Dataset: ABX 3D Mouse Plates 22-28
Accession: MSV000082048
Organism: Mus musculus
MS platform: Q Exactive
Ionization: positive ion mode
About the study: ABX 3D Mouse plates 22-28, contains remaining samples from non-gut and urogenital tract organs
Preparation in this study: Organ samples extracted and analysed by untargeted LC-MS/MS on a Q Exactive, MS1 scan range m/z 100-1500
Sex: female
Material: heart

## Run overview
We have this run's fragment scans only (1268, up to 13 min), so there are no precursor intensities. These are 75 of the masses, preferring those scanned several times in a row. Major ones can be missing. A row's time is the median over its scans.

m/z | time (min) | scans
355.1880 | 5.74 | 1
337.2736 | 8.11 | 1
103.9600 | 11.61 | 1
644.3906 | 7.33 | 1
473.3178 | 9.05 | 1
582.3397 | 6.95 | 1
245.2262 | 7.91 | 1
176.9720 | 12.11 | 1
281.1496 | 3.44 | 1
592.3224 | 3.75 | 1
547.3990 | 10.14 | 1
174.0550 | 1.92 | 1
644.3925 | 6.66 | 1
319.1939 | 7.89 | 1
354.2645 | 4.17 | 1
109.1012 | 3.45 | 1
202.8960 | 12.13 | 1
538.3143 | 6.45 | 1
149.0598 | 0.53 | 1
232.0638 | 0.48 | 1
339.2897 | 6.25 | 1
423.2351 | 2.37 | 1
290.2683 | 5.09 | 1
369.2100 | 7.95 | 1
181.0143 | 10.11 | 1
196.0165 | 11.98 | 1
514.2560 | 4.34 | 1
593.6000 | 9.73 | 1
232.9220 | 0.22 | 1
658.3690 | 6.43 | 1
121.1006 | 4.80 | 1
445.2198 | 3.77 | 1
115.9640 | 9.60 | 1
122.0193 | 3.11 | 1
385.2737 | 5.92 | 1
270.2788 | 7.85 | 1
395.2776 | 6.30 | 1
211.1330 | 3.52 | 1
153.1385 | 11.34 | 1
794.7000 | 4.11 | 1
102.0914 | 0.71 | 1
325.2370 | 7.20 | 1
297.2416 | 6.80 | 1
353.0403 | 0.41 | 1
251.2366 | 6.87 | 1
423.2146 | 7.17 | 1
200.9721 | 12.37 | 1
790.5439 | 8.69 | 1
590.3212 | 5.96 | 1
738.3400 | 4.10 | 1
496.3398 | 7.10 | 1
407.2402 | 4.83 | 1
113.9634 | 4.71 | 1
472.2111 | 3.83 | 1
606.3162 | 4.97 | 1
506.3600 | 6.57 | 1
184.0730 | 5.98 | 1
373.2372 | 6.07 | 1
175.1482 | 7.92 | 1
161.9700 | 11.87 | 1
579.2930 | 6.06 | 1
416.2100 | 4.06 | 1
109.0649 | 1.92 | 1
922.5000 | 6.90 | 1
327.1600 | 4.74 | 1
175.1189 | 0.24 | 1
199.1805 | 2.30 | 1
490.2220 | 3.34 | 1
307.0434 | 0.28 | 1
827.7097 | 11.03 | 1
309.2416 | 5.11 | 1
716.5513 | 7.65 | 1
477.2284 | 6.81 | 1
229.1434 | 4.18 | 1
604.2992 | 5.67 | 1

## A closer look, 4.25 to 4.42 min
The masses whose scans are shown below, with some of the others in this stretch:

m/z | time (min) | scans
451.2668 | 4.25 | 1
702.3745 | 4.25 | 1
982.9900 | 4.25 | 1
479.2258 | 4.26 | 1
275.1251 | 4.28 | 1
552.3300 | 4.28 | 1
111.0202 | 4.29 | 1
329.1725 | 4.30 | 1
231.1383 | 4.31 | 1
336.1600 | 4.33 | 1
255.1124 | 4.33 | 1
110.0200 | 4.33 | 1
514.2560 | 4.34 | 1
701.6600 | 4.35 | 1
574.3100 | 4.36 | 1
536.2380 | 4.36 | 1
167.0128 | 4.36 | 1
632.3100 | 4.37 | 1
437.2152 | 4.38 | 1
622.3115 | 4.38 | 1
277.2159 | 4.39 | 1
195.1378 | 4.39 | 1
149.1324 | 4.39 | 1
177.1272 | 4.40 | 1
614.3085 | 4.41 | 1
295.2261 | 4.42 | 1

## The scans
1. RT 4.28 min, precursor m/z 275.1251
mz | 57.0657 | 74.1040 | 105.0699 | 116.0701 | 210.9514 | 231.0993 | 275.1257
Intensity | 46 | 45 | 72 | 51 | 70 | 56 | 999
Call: Tentative composition C14H20NaO4+.

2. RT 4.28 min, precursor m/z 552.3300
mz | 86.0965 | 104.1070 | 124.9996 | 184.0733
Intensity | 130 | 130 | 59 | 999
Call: Tentatively the lipid LPC 18:2;O2 (C26H50NO9P, [M+H]+). Estimated probability 0.90.
Peaks:
- 184.0733 = C5H15NO4P+
- 124.9996 = C2H6O4P+
- 104.1070 = C5H14NO+
- 86.0965 = C5H12N+

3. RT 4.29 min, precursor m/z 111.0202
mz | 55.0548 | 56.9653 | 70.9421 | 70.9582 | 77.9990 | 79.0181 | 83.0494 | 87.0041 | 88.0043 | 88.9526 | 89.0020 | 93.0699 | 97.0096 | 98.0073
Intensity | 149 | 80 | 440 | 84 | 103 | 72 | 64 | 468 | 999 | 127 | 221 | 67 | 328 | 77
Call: No formula scored well. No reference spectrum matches.

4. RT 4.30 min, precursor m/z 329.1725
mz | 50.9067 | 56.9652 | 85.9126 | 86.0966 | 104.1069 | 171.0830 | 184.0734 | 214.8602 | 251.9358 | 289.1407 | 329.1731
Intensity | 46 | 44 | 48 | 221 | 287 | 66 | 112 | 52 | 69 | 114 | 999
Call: Small ions: 104.1069 C5H14NO+, 86.0966 C5H12N+. Possible markers: 104.1069 (choline). No formula scored well. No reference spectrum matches.

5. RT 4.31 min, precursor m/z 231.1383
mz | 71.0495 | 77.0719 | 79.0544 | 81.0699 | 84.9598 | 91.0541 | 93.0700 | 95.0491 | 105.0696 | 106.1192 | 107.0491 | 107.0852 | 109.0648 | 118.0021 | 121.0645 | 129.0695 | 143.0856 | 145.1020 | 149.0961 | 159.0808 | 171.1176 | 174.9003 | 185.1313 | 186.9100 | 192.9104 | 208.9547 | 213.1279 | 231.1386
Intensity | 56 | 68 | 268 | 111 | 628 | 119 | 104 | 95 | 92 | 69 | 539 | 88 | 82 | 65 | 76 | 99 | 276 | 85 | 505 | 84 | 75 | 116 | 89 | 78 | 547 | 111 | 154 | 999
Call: The ion is C15H19O2+. Estimated probability 0.96.
Peaks:
- 231.1386 = precursor
- 213.1279 = C15H17O+
- 171.1176 = C13H15+
- 159.0808 = C11H11O+
- 149.0961 = C10H13O+
- 145.1020 = C11H13+
- 143.0856 = C11H11+
- 129.0695 = C10H9+
- 121.0645 = C8H9O+
- 109.0648 = C7H9O+
- 107.0852 = C8H11+
- 107.0491 = C7H7O+
- 105.0696 = C8H9+
- 95.0491 = C6H7O+
- 93.0700 = C7H9+
- 91.0541 = C7H7+
- 81.0699 = C6H9+
- 79.0544 = C6H7+
- 71.0495 = C4H7O+

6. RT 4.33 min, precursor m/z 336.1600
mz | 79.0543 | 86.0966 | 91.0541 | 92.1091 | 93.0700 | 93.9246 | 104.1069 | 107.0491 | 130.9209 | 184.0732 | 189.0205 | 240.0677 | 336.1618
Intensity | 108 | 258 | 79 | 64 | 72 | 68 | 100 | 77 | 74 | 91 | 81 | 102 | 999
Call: Small ions: 107.0491 C7H7O+, 104.1069 C5H14NO+, 93.0700 C7H9+, 91.0541 C7H7+, 86.0966 C5H12N+, 79.0543 C6H7+. Possible markers: 104.1069 (choline), 91.0541 (benzyl or tropylium). No formula scored well. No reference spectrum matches.

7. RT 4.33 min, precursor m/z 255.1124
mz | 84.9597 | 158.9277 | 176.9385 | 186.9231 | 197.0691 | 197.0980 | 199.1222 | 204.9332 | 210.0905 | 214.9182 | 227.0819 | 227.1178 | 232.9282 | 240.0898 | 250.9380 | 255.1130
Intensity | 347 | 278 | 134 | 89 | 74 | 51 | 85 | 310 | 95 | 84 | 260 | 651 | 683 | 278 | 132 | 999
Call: The ion is C15H15N2O2+. This scan alone may not settle the call.

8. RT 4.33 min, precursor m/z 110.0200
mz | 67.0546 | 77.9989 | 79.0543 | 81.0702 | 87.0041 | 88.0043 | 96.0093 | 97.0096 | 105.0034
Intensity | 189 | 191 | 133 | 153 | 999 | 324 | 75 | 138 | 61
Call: Reads as inorganic or metal-containing ion. Estimated probability 0.91.

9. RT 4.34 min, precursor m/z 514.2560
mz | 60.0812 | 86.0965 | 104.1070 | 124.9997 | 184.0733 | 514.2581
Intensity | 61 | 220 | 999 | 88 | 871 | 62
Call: Tentative formulas, best first: C25H41NO8P+, score 0.76; C30H37NNaO5+, score 0.13. The first would be C25H40NO8P as [M+H]+. Assuming C25H41NO8P+: assigned ions: 184.0733 C5H15NO4P+, 124.9997 C2H6O4P+, 104.1070 C5H14NO+, 86.0965 C5H12N+, 60.0812 C3H10N+. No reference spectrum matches.

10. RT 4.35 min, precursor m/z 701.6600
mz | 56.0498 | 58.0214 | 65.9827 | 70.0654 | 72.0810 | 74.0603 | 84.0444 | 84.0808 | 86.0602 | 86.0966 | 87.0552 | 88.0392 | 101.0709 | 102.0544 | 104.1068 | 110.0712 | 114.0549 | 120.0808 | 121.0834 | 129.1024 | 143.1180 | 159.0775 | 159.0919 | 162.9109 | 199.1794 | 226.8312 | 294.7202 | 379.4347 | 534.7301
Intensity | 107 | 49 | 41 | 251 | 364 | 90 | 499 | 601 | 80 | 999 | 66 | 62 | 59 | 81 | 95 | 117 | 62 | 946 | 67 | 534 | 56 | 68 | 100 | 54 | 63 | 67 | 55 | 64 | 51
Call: Small ions: 159.0919 C10H11N2+, 143.1180 C7H15N2O+, 129.1024 C6H13N2O+, 120.0808 C8H10N+, 114.0549 C5H8NO2+, 110.0712 C5H8N3+, 104.1068 C5H14NO+, 102.0544 C4H8NO2+, 101.0709 C4H9N2O+, 88.0392 C3H6NO2+, 87.0552 C3H7N2O+, 86.0966 C5H12N+, 86.0602 C4H8NO+, 84.0808 C5H10N+, 84.0444 C4H6NO+, 74.0603 C3H8NO+, 72.0810 C4H10N+, 70.0654 C4H8N+, 56.0498 C3H6N+. Possible markers: 120.0808 (phenylalanine immonium), 86.0966 (leucine or isoleucine immonium), 84.0808 (lysine or pipecolate immonium). No formula scored well. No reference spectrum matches.

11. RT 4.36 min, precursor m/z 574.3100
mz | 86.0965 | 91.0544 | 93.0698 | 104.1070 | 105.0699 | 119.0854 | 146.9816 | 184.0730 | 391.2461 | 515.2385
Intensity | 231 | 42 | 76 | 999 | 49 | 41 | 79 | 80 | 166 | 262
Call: Appears at about the same time as scan 2, and together they fit one molecule, C26H50NO9P, as [M+H]+ there and [M+Na]+ here. Tentatively the lipid LPC 18:2;O2 (C26H50NO9P, [M+Na]+). Estimated probability 0.77.
Peaks:
- 515.2385 = C23H41NaO9P+
- 391.2461 = C21H36NaO5+
- 146.9816 = C2H5NaO4P+
- 119.0854 = C9H11+
- 105.0699 = C8H9+
- 104.1070 = C5H14NO+
- 93.0698 = C7H9+
- 91.0544 = C7H7+
- 86.0965 = C5H12N+

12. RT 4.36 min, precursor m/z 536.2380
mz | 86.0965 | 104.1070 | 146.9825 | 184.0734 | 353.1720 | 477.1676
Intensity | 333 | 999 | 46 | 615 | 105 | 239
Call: Small ions: 104.1070 C5H14NO+, 86.0965 C5H12N+. Possible markers: 104.1070 (choline). Tentative formulas, best first: C29H34N3O7+, score 0.13. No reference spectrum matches.

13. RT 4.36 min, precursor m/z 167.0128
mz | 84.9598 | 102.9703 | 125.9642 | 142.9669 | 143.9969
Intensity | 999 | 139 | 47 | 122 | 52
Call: Reads as inorganic or metal-containing ion. Estimated probability 0.80.

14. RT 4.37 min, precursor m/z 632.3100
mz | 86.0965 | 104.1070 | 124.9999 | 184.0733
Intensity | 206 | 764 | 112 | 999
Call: Tentatively the lipid LPC 24:7 (C32H52NO7P, [M+K]+). Estimated probability 0.72.
Peaks:
- 104.1070 = C5H14NO+
- 86.0965 = C5H12N+

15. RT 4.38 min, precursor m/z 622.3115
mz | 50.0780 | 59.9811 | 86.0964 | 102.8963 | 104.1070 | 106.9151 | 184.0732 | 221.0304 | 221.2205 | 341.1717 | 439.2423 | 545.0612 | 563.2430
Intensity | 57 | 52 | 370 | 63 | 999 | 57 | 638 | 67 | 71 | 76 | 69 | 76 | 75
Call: Tentatively the lipid PC 22:5;O (C30H50NO9P, [M+Na]+). Estimated probability 0.61.
Peaks:
- 439.2423 = C18H41NaO8P+
- 104.1070 = C5H14NO+
- 86.0964 = C5H12N+

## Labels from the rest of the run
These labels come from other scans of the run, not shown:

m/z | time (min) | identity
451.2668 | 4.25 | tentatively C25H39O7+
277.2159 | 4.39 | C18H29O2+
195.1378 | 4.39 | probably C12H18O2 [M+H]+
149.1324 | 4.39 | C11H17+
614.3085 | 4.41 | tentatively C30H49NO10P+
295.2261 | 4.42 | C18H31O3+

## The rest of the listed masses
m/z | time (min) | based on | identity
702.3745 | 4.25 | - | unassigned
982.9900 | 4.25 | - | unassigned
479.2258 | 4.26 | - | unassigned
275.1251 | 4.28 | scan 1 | tentatively C14H20NaO4+
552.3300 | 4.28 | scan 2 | tentatively LPC 18:2;O2, C26H50NO9P [M+H]+
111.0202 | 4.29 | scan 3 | unassigned
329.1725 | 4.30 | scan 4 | unassigned
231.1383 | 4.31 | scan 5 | C15H19O2+
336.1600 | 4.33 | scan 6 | unassigned
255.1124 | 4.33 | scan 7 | probably C15H15N2O2+
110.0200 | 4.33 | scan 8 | probably an inorganic or metal-containing ion
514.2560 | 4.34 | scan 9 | unassigned
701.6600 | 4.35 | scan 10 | unassigned
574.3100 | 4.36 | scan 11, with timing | probably [M+Na]+ of the molecule that gives 552.3300 (tentatively LPC 18:2;O2)
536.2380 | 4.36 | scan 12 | unassigned
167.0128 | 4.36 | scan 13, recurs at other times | probably an inorganic or metal-containing ion (perhaps background, or a peak's tail)
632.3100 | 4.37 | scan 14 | tentatively LPC 24:7, C32H52NO7P [M+K]+
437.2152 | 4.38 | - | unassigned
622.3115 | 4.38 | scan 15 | tentatively PC 22:5;O, C30H50NO9P [M+Na]+
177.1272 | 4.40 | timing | probably [M+H-H2O]+ of the molecule that gives 195.1378 (C12H18O2)

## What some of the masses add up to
- At 4.28 min, 2 masses probably come from one molecule, tentatively LPC 18:2;O2 (C26H50NO9P): 552.3300 [M+H]+ and 574.3100 [M+Na]+.
- At 4.39 min, 2 masses probably come from one molecule, C12H18O2: 195.1378 [M+H]+ and 177.1272 [M+H-H2O]+.